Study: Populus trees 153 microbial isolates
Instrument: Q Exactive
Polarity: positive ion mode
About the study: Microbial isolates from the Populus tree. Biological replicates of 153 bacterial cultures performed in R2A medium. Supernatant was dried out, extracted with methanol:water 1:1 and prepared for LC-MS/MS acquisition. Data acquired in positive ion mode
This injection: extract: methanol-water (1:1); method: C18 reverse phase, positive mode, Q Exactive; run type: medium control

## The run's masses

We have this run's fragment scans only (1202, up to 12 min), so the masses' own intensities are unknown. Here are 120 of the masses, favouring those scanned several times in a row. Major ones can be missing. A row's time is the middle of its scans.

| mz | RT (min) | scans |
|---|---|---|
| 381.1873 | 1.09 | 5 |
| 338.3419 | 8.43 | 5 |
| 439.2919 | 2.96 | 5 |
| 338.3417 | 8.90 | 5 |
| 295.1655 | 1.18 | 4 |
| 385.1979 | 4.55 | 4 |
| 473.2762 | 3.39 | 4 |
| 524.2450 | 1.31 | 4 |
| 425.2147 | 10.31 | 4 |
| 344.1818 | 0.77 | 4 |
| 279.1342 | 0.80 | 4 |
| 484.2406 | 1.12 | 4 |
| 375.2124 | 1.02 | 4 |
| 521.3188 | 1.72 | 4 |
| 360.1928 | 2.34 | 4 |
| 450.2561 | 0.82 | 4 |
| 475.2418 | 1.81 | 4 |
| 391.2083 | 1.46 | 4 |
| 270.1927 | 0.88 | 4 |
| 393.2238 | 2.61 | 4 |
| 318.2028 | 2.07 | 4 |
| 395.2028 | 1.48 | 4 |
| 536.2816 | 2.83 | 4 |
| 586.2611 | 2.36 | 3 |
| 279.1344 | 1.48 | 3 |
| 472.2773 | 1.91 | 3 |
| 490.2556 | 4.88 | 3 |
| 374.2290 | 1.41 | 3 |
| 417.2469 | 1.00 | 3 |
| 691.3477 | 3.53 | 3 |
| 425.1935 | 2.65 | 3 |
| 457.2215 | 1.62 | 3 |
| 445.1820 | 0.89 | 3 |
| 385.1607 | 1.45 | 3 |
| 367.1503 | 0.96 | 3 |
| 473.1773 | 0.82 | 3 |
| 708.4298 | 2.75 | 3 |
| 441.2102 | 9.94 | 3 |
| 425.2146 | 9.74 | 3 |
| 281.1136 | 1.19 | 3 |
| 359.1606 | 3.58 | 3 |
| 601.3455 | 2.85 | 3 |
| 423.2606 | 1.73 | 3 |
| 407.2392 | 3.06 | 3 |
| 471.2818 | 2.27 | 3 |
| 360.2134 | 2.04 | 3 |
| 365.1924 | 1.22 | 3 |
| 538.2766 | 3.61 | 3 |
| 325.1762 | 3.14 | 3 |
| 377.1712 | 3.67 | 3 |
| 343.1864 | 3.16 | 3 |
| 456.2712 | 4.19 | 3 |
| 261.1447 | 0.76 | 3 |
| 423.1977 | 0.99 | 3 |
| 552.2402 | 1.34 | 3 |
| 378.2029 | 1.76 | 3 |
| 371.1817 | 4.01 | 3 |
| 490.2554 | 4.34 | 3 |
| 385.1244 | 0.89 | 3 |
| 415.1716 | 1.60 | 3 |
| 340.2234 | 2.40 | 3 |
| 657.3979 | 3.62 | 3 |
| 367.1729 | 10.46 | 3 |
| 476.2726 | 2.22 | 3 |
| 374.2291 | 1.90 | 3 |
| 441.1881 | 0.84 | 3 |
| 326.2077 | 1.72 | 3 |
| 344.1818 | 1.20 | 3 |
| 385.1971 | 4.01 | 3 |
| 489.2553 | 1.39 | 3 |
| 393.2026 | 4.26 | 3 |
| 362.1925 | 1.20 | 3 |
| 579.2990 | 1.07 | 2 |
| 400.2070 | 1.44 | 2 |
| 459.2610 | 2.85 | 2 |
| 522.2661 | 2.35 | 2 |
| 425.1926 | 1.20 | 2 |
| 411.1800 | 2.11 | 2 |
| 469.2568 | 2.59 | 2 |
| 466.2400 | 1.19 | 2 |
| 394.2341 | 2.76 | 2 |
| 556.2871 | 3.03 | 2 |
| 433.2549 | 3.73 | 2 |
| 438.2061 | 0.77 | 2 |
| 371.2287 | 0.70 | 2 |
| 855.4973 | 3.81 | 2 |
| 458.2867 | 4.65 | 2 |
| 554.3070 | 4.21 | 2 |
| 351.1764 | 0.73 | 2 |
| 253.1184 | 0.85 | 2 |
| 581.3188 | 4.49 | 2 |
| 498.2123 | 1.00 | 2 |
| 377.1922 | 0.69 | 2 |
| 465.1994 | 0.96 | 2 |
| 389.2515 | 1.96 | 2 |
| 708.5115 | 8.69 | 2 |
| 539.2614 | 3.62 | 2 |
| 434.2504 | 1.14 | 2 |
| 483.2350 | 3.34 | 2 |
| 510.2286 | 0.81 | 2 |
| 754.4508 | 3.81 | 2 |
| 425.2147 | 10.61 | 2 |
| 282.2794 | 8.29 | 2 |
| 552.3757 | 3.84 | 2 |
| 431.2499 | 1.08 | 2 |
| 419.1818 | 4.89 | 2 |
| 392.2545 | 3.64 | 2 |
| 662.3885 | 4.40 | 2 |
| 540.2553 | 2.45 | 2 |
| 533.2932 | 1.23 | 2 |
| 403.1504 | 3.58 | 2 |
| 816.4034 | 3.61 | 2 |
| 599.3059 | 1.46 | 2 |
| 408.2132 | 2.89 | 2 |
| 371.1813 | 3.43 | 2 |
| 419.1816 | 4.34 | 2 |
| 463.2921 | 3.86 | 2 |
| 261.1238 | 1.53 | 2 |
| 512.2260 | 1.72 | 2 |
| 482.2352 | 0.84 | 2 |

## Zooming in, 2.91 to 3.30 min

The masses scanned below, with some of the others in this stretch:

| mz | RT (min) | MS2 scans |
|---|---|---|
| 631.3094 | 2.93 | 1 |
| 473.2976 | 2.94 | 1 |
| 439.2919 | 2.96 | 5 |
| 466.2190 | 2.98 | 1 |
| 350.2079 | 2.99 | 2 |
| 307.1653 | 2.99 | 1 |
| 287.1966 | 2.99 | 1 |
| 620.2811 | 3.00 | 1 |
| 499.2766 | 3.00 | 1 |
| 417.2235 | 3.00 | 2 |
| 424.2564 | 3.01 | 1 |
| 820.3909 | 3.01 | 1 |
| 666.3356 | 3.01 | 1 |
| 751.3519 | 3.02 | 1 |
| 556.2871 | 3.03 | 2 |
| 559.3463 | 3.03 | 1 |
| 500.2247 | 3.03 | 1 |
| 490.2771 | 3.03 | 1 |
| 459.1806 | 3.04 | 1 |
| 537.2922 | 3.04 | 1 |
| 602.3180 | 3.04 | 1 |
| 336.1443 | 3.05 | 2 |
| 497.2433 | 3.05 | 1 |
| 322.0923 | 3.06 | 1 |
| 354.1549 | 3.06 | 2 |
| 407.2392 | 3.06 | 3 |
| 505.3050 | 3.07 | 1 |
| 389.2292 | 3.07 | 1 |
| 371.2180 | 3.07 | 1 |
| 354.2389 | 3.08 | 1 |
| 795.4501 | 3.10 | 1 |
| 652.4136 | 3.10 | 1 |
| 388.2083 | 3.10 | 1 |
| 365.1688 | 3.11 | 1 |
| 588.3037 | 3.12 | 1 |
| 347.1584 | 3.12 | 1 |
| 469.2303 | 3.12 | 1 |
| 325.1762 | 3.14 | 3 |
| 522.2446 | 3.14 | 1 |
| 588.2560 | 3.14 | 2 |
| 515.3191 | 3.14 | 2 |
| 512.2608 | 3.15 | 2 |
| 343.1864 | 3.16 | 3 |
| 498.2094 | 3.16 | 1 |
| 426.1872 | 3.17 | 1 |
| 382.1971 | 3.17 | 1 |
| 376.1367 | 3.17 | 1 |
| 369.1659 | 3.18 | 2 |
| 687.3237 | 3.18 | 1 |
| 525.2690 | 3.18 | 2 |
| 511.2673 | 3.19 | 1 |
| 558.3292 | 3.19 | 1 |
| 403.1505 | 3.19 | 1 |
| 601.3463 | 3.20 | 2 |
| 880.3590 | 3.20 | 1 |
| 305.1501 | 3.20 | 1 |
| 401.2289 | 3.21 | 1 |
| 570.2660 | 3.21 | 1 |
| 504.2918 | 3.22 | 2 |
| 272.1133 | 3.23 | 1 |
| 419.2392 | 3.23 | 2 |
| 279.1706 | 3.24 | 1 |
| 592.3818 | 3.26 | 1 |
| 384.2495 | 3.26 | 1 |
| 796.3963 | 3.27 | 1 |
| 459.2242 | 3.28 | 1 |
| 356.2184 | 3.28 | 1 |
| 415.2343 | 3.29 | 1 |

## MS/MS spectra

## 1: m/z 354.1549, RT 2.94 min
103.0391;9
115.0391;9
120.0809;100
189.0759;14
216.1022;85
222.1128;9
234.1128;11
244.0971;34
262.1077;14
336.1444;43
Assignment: Ion C17H24NO7+, likely [M+H]+ of C17H23NO7; structure open. Confidence 1.00.
Peaks:
m/z 103.0391 C4H7O3+
m/z 115.0391 C5H7O3+
m/z 189.0759 C8H13O5+
m/z 216.1022 C13H14NO2+
m/z 222.1128 C12H16NO3+
m/z 234.1128 C13H16NO3+
m/z 244.0971 C14H14NO3+
m/z 262.1077 C14H16NO4+
m/z 336.1444 C17H22NO6+

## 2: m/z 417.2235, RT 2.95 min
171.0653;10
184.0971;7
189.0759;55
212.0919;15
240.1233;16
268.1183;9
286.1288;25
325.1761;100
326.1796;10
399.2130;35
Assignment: Ion C19H33N2O8+, likely [M+H]+ of C19H32N2O8; structure open. Confidence 1.00.
Peaks:
m/z 171.0653 C8H11O4+
m/z 184.0971 C9H14NO3+
m/z 189.0759 C8H13O5+
m/z 212.0919 C10H14NO4+
m/z 240.1233 C12H18NO4+
m/z 268.1183 C13H18NO5+
m/z 286.1288 C13H20NO6+
m/z 325.1761 C16H25N2O5+
m/z 399.2130 C19H31N2O7+

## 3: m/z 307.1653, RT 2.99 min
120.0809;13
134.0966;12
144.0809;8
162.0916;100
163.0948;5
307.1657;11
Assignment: Ion C16H23N2O4+, likely [M+H]+ of C16H22N2O4; structure open. Confidence 0.98.
Peaks:
m/z 134.0966 C9H12N+
m/z 144.0809 C10H10N+
m/z 162.0916 C10H12NO+
m/z 307.1657 C16H23N2O4+ (precursor)

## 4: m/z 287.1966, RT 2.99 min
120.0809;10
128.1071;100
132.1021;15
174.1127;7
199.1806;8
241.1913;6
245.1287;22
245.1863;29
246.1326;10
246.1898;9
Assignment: Ion formula C14H27N2O4+; adduct and structure open. Confidence 1.00.
Peaks:
m/z 128.1071 C7H14NO+
m/z 132.1021 C6H14NO2+
m/z 174.1127 C8H16NO3+
m/z 199.1806 C11H23N2O+
m/z 241.1913 C13H25N2O2+
m/z 245.1863 C12H25N2O3+

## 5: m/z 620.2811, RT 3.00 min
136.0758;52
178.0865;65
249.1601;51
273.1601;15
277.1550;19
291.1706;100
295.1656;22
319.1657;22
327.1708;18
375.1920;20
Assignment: Ranked ion formulas (unconfirmed): C30H42N3O11+ 0.15. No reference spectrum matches.

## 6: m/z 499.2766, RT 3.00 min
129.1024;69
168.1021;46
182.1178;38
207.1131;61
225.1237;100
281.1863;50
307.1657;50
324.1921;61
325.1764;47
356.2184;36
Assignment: Tentative composition C23H39N4O8+. Confidence 0.57.
Peaks:
m/z 168.1021 C9H14NO2+
m/z 182.1178 C10H16NO2+
m/z 207.1131 C11H15N2O2+
m/z 225.1237 C11H17N2O3+
m/z 281.1863 C15H25N2O3+
m/z 307.1657 C16H23N2O4+
m/z 324.1921 C16H26N3O4+
m/z 325.1764 C16H25N2O5+
m/z 356.2184 C17H30N3O5+

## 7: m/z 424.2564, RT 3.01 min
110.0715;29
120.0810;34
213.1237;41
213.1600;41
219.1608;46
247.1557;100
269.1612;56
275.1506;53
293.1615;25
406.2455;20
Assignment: Ion C20H34N5O5+, likely [M+H]+ of C20H33N5O5; structure open. Confidence 0.92.
Peaks:
m/z 110.0715 C5H8N3+
m/z 213.1237 C10H17N2O3+
m/z 213.1600 C11H21N2O2+
m/z 219.1608 C12H19N4+
m/z 247.1557 C13H19N4O+
m/z 269.1612 C12H21N4O3+
m/z 275.1506 C14H19N4O2+
m/z 293.1615 C14H21N4O3+
m/z 406.2455 C20H32N5O4+

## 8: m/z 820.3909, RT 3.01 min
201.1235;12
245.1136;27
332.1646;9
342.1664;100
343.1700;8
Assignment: Tentative composition C38H58N7O11S+. Confidence 0.72.
Peaks:
m/z 201.1235 C9H17N2O3+
m/z 245.1136 C10H17N2O5+

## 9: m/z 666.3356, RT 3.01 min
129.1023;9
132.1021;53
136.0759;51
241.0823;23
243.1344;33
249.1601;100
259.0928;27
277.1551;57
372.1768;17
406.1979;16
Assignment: Ion C31H48N5O11+, likely [M+H]+ of C31H47N5O11; structure open. Confidence 0.97.
Peaks:
m/z 132.1021 C6H14NO2+
m/z 241.0823 C10H13N2O5+
m/z 243.1344 C11H19N2O4+
m/z 249.1601 C14H21N2O2+
m/z 259.0928 C10H15N2O6+
m/z 277.1551 C15H21N2O3+
m/z 372.1768 C16H26N3O7+
m/z 406.1979 C20H28N3O6+

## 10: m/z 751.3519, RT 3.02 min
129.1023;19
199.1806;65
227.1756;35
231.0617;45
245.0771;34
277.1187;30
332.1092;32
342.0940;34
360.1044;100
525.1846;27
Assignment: Ion C34H51N6O13+, likely [M+H]+ of C34H50N6O13; structure open. Confidence 0.88.
Peaks:
m/z 199.1806 C11H23N2O+
m/z 227.1756 C12H23N2O2+
m/z 245.0771 C9H13N2O6+
m/z 277.1187 C14H17N2O4+
m/z 332.1092 C12H18N3O8+
m/z 342.0940 C13H16N3O8+
m/z 360.1044 C13H18N3O9+

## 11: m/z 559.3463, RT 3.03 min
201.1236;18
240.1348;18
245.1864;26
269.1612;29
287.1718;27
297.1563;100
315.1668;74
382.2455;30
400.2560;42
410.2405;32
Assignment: Ion C25H47N6O8+, likely [M+H]+ of C25H46N6O8; structure open. Confidence 0.98.
Peaks:
m/z 201.1236 C9H17N2O3+
m/z 240.1348 C11H18N3O3+
m/z 245.1864 C12H25N2O3+
m/z 269.1612 C12H21N4O3+
m/z 287.1718 C12H23N4O4+
m/z 297.1563 C13H21N4O4+
m/z 315.1668 C13H23N4O5+
m/z 382.2455 C18H32N5O4+
m/z 400.2560 C18H34N5O5+
m/z 410.2405 C19H32N5O5+

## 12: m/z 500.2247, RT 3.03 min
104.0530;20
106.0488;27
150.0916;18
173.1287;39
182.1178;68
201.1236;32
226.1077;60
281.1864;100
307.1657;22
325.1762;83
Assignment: By mass alone: 173.1287 C8H17N2O2+, 150.0916 C9H12NO+. No formula scored well. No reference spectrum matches.

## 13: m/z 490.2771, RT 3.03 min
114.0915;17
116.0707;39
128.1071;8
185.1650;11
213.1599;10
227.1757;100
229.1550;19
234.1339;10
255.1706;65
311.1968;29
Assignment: Tentative composition C22H40N3O9+. This spectrum alone may not be enough to confirm it. Confidence 0.76.
Peaks:
m/z 114.0915 C6H12NO+
m/z 116.0707 C5H10NO2+
m/z 128.1071 C7H14NO+
m/z 185.1650 C10H21N2O+
m/z 213.1599 C11H21N2O2+
m/z 227.1757 C12H23N2O2+
m/z 229.1550 C11H21N2O3+
m/z 234.1339 C10H20NO5+
m/z 255.1706 C13H23N2O3+
m/z 311.1968 C16H27N2O4+

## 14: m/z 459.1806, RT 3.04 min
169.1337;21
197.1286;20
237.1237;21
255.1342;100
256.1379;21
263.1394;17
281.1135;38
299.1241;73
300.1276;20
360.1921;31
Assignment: Ion C20H31N2O8S+, likely [M+H]+ of C20H30N2O8S; structure open. This scan alone may not settle the call. Confidence 0.72.
Peaks:
m/z 169.1337 C9H17N2O+
m/z 197.1286 C10H17N2O2+
m/z 237.1237 C12H17N2O3+
m/z 255.1342 C12H19N2O4+
m/z 263.1394 C14H19N2O3+
m/z 281.1135 C13H17N2O5+
m/z 299.1241 C13H19N2O6+

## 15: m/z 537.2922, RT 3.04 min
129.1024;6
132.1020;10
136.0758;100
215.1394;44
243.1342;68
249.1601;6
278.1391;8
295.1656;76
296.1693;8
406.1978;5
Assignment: Ion C26H41N4O8+, likely [M+H]+ of C26H40N4O8; structure open. Confidence 1.00.
Peaks:
m/z 132.1020 C6H14NO2+
m/z 215.1394 C10H19N2O3+
m/z 243.1342 C11H19N2O4+
m/z 249.1601 C14H21N2O2+
m/z 278.1391 C15H20NO4+
m/z 295.1656 C15H23N2O4+
m/z 406.1978 C20H28N3O6+

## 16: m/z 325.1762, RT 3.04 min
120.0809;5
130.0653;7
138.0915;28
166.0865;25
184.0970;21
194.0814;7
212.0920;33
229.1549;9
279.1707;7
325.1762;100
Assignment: Tentative composition C16H25N2O5+. Confidence 0.76.
Peaks:
m/z 130.0653 C9H8N+
m/z 138.0915 C8H12NO+
m/z 166.0865 C9H12NO2+
m/z 184.0970 C9H14NO3+
m/z 194.0814 C10H12NO3+
m/z 212.0920 C10H14NO4+
m/z 229.1549 C11H21N2O3+
m/z 279.1707 C15H23N2O3+
m/z 325.1762 C16H25N2O5+ (precursor)

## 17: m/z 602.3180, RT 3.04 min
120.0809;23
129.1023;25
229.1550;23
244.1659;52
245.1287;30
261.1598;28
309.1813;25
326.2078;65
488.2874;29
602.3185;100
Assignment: Ion C30H44N5O8+, likely [M+H]+ of C30H43N5O8; structure open. This scan alone may not settle the call. Confidence 0.88.
Peaks:
m/z 229.1550 C11H21N2O3+
m/z 244.1659 C11H22N3O3+
m/z 245.1287 C14H17N2O2+
m/z 261.1598 C15H21N2O2+
m/z 309.1813 C16H25N2O4+
m/z 326.2078 C16H28N3O4+
m/z 488.2874 C25H38N5O5+
m/z 602.3185 C30H44N5O8+ (precursor)

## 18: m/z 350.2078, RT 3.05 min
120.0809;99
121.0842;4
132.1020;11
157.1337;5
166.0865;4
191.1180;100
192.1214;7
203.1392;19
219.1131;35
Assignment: Ion C18H28N3O4+, likely [M+H]+ of C18H27N3O4; structure open. Confidence 0.96.
Candidates for C18H27N3O4 [M+H]+, with the chance of each:
Ala-Phe-Leu, CC(C)CC(NC(=O)C(Cc1ccccc1)NC(=O)C(C)N)C(=O)O, p=16%
Ala-Phe-Ile, CCC(C)C(NC(=O)C(Cc1ccccc1)NC(=O)C(C)N)C(=O)O, p=12%
not listed, p=72%
Peaks:
m/z 132.1020 C6H14NO2+
m/z 157.1337 C8H17N2O+
m/z 166.0865 C9H12NO2+
m/z 191.1180 C11H15N2O+
m/z 203.1392 C9H19N2O3+
m/z 219.1131 C12H15N2O2+

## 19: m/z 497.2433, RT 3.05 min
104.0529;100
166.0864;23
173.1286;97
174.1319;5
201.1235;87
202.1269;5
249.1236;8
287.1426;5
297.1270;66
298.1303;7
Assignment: Ion C23H37N4O6S+, likely [M+H]+ of C23H36N4O6S; structure open. Confidence 1.00.
Peaks:
m/z 104.0529 C4H10NS+
m/z 166.0864 C9H12NO2+
m/z 173.1286 C8H17N2O2+
m/z 201.1235 C9H17N2O3+
m/z 249.1236 C13H17N2O3+
m/z 297.1270 C14H21N2O3S+

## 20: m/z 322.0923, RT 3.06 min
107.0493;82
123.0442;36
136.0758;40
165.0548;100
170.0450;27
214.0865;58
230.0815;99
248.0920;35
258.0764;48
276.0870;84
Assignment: Ion formula C15H16NO7+; adduct and structure open. Confidence 1.00.
Peaks:
m/z 107.0493 C7H7O+
m/z 123.0442 C7H7O2+
m/z 165.0548 C9H9O3+
m/z 170.0450 C7H8NO4+
m/z 214.0865 C13H12NO2+
m/z 230.0815 C13H12NO3+
m/z 248.0920 C13H14NO4+
m/z 258.0764 C14H12NO4+
m/z 276.0870 C14H14NO5+

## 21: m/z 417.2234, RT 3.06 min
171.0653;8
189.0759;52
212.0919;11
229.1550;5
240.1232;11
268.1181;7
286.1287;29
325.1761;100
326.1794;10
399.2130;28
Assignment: Ion C19H33N2O8+, likely [M+H]+ of C19H32N2O8; structure open. Confidence 1.00.
Peaks:
m/z 171.0653 C8H11O4+
m/z 189.0759 C8H13O5+
m/z 212.0919 C10H14NO4+
m/z 229.1550 C11H21N2O3+
m/z 240.1232 C12H18NO4+
m/z 268.1181 C13H18NO5+
m/z 286.1287 C13H20NO6+
m/z 325.1761 C16H25N2O5+
m/z 399.2130 C19H31N2O7+

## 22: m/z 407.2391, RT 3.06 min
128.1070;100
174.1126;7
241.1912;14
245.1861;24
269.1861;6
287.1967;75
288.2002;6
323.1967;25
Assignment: Ion C18H35N2O8+, likely [M+H]+ of C18H34N2O8; structure open. This scan alone may not settle the call. Confidence 0.80.
Peaks:
m/z 128.1070 C7H14NO+
m/z 174.1126 C8H16NO3+
m/z 241.1912 C13H25N2O2+
m/z 245.1861 C12H25N2O3+
m/z 269.1861 C14H25N2O3+
m/z 287.1967 C14H27N2O4+
m/z 323.1967 C17H27N2O4+

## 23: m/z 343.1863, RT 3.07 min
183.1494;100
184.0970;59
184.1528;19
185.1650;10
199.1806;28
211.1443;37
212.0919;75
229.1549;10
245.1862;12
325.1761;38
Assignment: Ion C16H27N2O6+, likely [M+H]+ of C16H26N2O6; structure open. Confidence 0.95.
Candidates for C16H26N2O6 [M+H]+, with the chance of each:
CCC(C)C(NC(=O)C1CCCN1C(=O)CCCC(=O)O)C(=O)O (in silico), p=7%
CC(C)CC(NC(=O)C1CCCN1C(=O)CCCC(=O)O)C(=O)O (in silico), p=5%
not listed, p=88%
Peaks:
m/z 183.1494 C10H19N2O+
m/z 184.0970 C9H14NO3+
m/z 185.1650 C10H21N2O+
m/z 199.1806 C11H23N2O+
m/z 211.1443 C11H19N2O2+
m/z 212.0919 C10H14NO4+
m/z 229.1549 C11H21N2O3+
m/z 245.1862 C12H25N2O3+
m/z 325.1761 C16H25N2O5+

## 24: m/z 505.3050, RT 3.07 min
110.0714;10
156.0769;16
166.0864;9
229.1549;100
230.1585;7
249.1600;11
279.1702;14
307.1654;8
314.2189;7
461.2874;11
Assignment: By mass alone: 156.0769 C6H10N3O2+, 110.0714 C5H8N3+. No formula scored well. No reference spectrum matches.

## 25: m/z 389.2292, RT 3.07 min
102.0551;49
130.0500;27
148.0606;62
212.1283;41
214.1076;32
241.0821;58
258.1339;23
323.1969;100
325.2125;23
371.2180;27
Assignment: Ion C18H33N2O7+, likely [M+H]+ of C18H32N2O7; structure open. Confidence 0.95.
Peaks:
m/z 102.0551 C4H8NO2+
m/z 130.0500 C5H8NO3+
m/z 148.0606 C5H10NO4+
m/z 212.1283 C11H18NO3+
m/z 214.1076 C10H16NO4+
m/z 258.1339 C12H20NO5+
m/z 323.1969 C17H27N2O4+
m/z 325.2125 C17H29N2O4+
m/z 371.2180 C18H31N2O6+

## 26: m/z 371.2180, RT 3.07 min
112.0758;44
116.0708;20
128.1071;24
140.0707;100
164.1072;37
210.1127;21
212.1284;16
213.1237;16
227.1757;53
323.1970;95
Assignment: Appears at about the same time as scan 25, and the two masses fit one molecule, C18H32N2O7, as [M+H]+ there and [M+H-H2O]+ here. That would make the ion C18H31N2O6+.
Peaks:
m/z 112.0758 C6H10NO+
m/z 116.0708 C5H10NO2+
m/z 128.1071 C7H14NO+
m/z 140.0707 C7H10NO2+
m/z 164.1072 C10H14NO+
m/z 210.1127 C11H16NO3+
m/z 212.1284 C11H18NO3+
m/z 213.1237 C10H17N2O3+
m/z 227.1757 C12H23N2O2+
m/z 323.1970 C17H27N2O4+

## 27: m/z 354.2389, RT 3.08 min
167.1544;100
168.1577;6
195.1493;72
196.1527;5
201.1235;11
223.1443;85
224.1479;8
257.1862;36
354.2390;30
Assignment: Ion C18H32N3O4+, likely [M+H]+ of C18H31N3O4; structure open. Confidence 0.92.
Peaks:
m/z 167.1544 C10H19N2+
m/z 195.1493 C11H19N2O+
m/z 201.1235 C9H17N2O3+
m/z 223.1443 C12H19N2O2+
m/z 257.1862 C13H25N2O3+
m/z 354.2390 C18H32N3O4+ (precursor)

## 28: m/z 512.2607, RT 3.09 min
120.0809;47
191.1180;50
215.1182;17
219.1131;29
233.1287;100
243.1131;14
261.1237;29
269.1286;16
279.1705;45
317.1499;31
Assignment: Ion C24H38N3O9+, likely [M+H]+ of C24H37N3O9; structure open. Confidence 0.94.
Peaks:
m/z 191.1180 C11H15N2O+
m/z 215.1182 C13H15N2O+
m/z 219.1131 C12H15N2O2+
m/z 233.1287 C13H17N2O2+
m/z 243.1131 C14H15N2O2+
m/z 261.1237 C14H17N2O3+
m/z 269.1286 C16H17N2O2+
m/z 279.1705 C15H23N2O3+
m/z 317.1499 C17H21N2O4+

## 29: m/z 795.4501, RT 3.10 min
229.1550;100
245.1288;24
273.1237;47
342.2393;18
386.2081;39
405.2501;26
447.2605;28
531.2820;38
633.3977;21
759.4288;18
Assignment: Mass differences fit 2 H2O to 759.4288, C6H10O5 to 633.3977. No formula scored well. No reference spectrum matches.

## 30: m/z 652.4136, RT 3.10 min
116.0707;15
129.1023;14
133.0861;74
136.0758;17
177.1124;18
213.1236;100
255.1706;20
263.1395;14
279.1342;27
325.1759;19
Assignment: Ion formula C28H62NO15+; adduct and structure open. Much of the strong signal is not assigned to this ion.

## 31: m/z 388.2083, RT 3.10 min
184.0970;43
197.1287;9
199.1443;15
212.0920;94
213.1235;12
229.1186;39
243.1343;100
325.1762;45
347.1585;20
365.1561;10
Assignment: Tentative composition C17H30N3O7+. Confidence 0.78.
Peaks:
m/z 184.0970 C9H14NO3+
m/z 197.1287 C10H17N2O2+
m/z 199.1443 C10H19N2O2+
m/z 212.0920 C10H14NO4+
m/z 213.1235 C10H17N2O3+
m/z 229.1186 C10H17N2O4+
m/z 243.1343 C11H19N2O4+
m/z 325.1762 C16H25N2O5+

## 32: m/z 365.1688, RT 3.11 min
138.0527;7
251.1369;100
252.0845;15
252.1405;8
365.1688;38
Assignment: Appears at about the same time as scan 23, and the two masses fit one molecule, C16H26N2O6, as [M+H]+ there and [M+Na]+ here. The ion is then C16H26N2NaO6+.
Peaks:
m/z 138.0527 C5H9NNaO2+
m/z 251.1369 C11H20N2NaO3+
m/z 252.0845 C10H15NNaO5+
m/z 365.1688 C16H26N2NaO6+ (precursor)

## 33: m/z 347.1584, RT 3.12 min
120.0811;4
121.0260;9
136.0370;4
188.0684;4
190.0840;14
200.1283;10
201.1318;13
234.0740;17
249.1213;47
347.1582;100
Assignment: Ion C16H24N2NaO5+, likely [M+Na]+ of C16H24N2O5; structure open. Confidence 0.87.
Peaks:
m/z 121.0260 C5H6NaO2+
m/z 136.0370 C5H7NNaO2+
m/z 188.0684 C9H11NNaO2+
m/z 190.0840 C9H13NNaO2+
m/z 200.1283 C10H18NO3+
m/z 234.0740 C10H13NNaO4+
m/z 249.1213 C11H18N2NaO3+
m/z 347.1582 C16H24N2NaO5+ (precursor)

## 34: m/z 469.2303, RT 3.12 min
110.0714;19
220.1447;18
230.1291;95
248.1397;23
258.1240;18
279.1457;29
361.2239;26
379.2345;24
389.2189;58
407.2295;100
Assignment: By mass alone: 110.0714 C5H8N3+. Often a marker: 110.0714 (histidine immonium); isomers are possible. Ranked ion formulas (unconfirmed): C21H33N4O8+ 0.38. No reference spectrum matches.

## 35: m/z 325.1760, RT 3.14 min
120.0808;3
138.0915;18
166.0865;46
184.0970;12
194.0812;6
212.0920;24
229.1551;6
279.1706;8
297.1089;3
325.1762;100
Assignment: Elutes with scan 23, and the two masses fit one molecule, C16H26N2O6, as [M+H]+ there and [M+H-H2O]+ here. So this ion is probably C16H25N2O5+.
Peaks:
m/z 138.0915 C8H12NO+
m/z 166.0865 C9H12NO2+
m/z 184.0970 C9H14NO3+
m/z 194.0812 C10H12NO3+
m/z 212.0920 C10H14NO4+
m/z 229.1551 C11H21N2O3+
m/z 279.1706 C15H23N2O3+
m/z 325.1762 C16H25N2O5+ (precursor)

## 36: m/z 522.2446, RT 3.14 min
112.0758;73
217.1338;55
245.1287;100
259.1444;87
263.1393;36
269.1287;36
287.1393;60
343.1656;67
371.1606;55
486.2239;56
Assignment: Ion C25H36N3O9+, likely [M+H]+ of C25H35N3O9; structure open. Confidence 0.90.
Candidates for C25H35N3O9 [M+H]+, with the chance of each:
O=C(CN1CCCC1C(=O)NC(Cc1ccccc1)C(=O)N1CCCC1C(=O)O)C(O)C(O)C(O)CO (in silico), p=16%
not listed, p=84%
Peaks:
m/z 112.0758 C6H10NO+
m/z 217.1338 C13H17N2O+
m/z 245.1287 C14H17N2O2+
m/z 259.1444 C15H19N2O2+
m/z 263.1393 C14H19N2O3+
m/z 269.1287 C16H17N2O2+
m/z 287.1393 C16H19N2O3+
m/z 343.1656 C19H23N2O4+
m/z 371.1606 C20H23N2O5+
m/z 486.2239 C25H32N3O7+

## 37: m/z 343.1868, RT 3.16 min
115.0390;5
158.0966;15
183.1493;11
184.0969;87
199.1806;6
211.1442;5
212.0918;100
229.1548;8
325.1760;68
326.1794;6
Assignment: Ion C16H27N2O6+, likely [M+H]+ of C16H26N2O6; structure open. Confidence 0.99.
Candidates for C16H26N2O6 [M+H]+, with the chance of each:
CCC(C)C(NC(=O)C1CCCN1C(=O)CCCC(=O)O)C(=O)O (in silico), p=7%
CC(C)CC(NC(=O)C1CCCN1C(=O)CCCC(=O)O)C(=O)O (in silico), p=5%
not listed, p=88%
Peaks:
m/z 115.0390 C5H7O3+
m/z 158.0966 C11H12N+
m/z 183.1493 C10H19N2O+
m/z 184.0969 C9H14NO3+
m/z 199.1806 C11H23N2O+
m/z 211.1442 C11H19N2O2+
m/z 212.0918 C10H14NO4+
m/z 229.1548 C11H21N2O3+
m/z 325.1760 C16H25N2O5+

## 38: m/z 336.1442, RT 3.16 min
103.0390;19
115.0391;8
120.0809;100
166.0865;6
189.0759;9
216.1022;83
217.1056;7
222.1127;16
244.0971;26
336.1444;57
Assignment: This mass peaks at the same time as that of scan 1, and the two masses fit one molecule, C17H23NO7, as [M+H]+ there and [M+H-H2O]+ here. So this ion is probably C17H22NO6+.
Peaks:
m/z 103.0390 C4H7O3+
m/z 115.0391 C5H7O3+
m/z 166.0865 C9H12NO2+
m/z 189.0759 C8H13O5+
m/z 216.1022 C13H14NO2+
m/z 222.1127 C12H16NO3+
m/z 244.0971 C14H14NO3+
m/z 336.1444 C17H22NO6+ (precursor)

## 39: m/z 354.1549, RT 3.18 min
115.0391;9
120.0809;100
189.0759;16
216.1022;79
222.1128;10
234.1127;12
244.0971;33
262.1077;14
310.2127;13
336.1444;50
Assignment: Ion C17H24NO7+, likely [M+H]+ of C17H23NO7; structure open. Confidence 0.99.
Peaks:
m/z 115.0391 C5H7O3+
m/z 189.0759 C8H13O5+
m/z 216.1022 C13H14NO2+
m/z 222.1128 C12H16NO3+
m/z 234.1127 C13H16NO3+
m/z 244.0971 C14H14NO3+
m/z 262.1077 C14H16NO4+
m/z 336.1444 C17H22NO6+

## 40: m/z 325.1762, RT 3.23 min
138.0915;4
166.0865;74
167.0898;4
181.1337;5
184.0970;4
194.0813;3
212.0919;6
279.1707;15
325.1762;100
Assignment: Comes out with scan 23, and the two masses fit one molecule, C16H26N2O6, as [M+H]+ there and [M+H-H2O]+ here. That would make the ion C16H25N2O5+.
Peaks:
m/z 138.0915 C8H12NO+
m/z 166.0865 C9H12NO2+
m/z 181.1337 C10H17N2O+
m/z 184.0970 C9H14NO3+
m/z 194.0813 C10H12NO3+
m/z 212.0919 C10H14NO4+
m/z 279.1707 C15H23N2O3+
m/z 325.1762 C16H25N2O5+ (precursor)

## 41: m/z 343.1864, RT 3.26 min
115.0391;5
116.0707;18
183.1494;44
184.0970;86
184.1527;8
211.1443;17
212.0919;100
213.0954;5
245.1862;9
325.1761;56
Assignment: Ion C16H27N2O6+, likely [M+H]+ of C16H26N2O6; structure open. Confidence 0.99.
Candidates for C16H26N2O6 [M+H]+, with the chance of each:
CCC(C)C(NC(=O)C1CCCN1C(=O)CCCC(=O)O)C(=O)O (in silico), p=7%
CC(C)CC(NC(=O)C1CCCN1C(=O)CCCC(=O)O)C(=O)O (in silico), p=5%
not listed, p=88%
Peaks:
m/z 115.0391 C5H7O3+
m/z 116.0707 C5H10NO2+
m/z 183.1494 C10H19N2O+
m/z 184.0970 C9H14NO3+
m/z 211.1443 C11H19N2O2+
m/z 212.0919 C10H14NO4+
m/z 245.1862 C12H25N2O3+
m/z 325.1761 C16H25N2O5+

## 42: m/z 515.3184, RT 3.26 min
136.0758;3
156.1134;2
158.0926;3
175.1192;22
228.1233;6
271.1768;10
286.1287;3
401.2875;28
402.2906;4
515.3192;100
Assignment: Ion C23H43N6O7+, likely [M+H]+ of C23H42N6O7; structure open. Confidence 0.92.
Peaks:
m/z 156.1134 C7H14N3O+
m/z 158.0926 C6H12N3O2+
m/z 175.1192 C6H15N4O2+
m/z 228.1233 C11H18NO4+
m/z 271.1768 C12H23N4O3+
m/z 286.1287 C13H20NO6+
m/z 401.2875 C18H37N6O4+
m/z 515.3192 C23H43N6O7+ (precursor)

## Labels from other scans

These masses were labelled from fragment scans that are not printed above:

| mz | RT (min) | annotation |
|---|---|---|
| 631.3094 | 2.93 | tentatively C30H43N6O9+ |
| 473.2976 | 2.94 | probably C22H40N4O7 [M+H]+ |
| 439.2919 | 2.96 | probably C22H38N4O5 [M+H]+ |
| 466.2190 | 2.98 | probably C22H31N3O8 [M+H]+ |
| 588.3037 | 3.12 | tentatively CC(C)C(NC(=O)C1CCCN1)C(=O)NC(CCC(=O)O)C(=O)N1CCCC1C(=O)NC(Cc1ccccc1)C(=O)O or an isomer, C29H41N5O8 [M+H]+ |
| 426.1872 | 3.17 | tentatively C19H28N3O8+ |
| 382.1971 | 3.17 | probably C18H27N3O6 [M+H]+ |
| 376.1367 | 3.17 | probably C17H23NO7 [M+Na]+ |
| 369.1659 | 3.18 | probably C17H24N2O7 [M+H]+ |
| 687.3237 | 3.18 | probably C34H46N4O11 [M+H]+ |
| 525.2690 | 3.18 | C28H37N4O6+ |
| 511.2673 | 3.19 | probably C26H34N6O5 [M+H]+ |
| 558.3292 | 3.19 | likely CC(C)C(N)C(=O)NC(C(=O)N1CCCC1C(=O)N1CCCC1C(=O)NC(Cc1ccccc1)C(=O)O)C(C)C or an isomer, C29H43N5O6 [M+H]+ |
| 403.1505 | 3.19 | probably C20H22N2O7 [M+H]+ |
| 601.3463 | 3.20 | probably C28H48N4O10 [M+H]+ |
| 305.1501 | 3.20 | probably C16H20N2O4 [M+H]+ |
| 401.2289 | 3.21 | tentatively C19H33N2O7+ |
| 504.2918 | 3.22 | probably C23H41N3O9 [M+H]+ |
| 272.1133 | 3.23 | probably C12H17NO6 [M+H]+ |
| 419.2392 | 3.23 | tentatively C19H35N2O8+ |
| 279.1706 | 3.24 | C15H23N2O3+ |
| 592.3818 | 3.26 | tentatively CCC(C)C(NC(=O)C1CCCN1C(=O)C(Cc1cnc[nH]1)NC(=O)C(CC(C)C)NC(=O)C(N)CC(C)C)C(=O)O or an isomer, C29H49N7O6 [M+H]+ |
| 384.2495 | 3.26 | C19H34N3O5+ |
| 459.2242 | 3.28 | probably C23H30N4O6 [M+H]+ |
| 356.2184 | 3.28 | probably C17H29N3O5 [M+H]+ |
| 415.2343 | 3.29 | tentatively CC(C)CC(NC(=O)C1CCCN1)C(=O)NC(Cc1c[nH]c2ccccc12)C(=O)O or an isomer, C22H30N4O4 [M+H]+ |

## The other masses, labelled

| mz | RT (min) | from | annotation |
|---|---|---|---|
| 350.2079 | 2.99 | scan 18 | probably C18H27N3O4 [M+H]+ |
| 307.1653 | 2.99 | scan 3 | probably C16H22N2O4 [M+H]+ |
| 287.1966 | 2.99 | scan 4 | C14H27N2O4+ |
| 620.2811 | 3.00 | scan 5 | unlabelled |
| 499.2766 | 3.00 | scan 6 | tentatively C23H39N4O8+ |
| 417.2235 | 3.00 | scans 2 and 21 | probably C19H32N2O8 [M+H]+ |
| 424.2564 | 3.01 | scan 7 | probably C20H33N5O5 [M+H]+ |
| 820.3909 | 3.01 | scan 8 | tentatively C38H58N7O11S+ |
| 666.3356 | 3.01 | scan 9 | probably C31H47N5O11 [M+H]+ |
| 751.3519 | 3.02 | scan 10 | probably C34H50N6O13 [M+H]+ |
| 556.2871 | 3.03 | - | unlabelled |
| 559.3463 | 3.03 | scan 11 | probably C25H46N6O8 [M+H]+ |
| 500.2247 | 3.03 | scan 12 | unlabelled |
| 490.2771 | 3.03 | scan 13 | tentatively C22H40N3O9+ |
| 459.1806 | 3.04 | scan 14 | probably C20H30N2O8S [M+H]+ |
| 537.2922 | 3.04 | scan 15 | probably C26H40N4O8 [M+H]+ |
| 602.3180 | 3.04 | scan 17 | probably C30H43N5O8 [M+H]+ |
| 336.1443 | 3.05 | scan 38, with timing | probably [M+H-H2O]+ of the molecule that gives 354.1549 (C17H23NO7) |
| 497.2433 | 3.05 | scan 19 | probably C23H36N4O6S [M+H]+ |
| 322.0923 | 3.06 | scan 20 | C15H16NO7+ |
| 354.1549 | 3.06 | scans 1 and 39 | probably C17H23NO7 [M+H]+ |
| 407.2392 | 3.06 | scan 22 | probably C18H34N2O8 [M+H]+ |
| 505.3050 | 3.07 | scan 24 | unlabelled |
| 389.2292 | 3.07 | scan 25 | probably C18H32N2O7 [M+H]+ |
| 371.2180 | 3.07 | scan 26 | C18H31N2O6+ |
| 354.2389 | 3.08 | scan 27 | probably C18H31N3O4 [M+H]+ |
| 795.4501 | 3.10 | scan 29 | unlabelled |
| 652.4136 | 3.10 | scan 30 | probably C28H62NO15+ (the spectrum may be mixed) |
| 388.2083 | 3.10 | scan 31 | tentatively C17H30N3O7+ |
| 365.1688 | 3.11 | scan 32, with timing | probably [M+Na]+ of the molecule that gives 343.1864 (C16H26N2O6) |
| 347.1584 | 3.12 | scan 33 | probably C16H24N2O5 [M+Na]+ |
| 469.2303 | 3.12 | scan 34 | unlabelled |
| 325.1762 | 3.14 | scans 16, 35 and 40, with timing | probably [M+H-H2O]+ of the molecule that gives 343.1864 (C16H26N2O6) |
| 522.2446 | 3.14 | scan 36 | probably C25H35N3O9 [M+H]+ |
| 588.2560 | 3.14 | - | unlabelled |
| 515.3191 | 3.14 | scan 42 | probably C23H42N6O7 [M+H]+ |
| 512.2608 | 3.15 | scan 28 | probably C24H37N3O9 [M+H]+ |
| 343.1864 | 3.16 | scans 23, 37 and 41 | probably C16H26N2O6 [M+H]+ |
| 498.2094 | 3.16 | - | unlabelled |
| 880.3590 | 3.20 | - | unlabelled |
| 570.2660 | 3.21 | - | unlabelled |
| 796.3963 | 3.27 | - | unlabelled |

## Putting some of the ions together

- At 3.06 min, 2 masses probably come from one molecule, C17H23NO7: 354.1549 [M+H]+ and 336.1443 [M+H-H2O]+.
- At 3.16 min, 3 masses probably come from one molecule, C16H26N2O6: 343.1864 [M+H]+, 365.1688 [M+Na]+ and 325.1762 [M+H-H2O]+.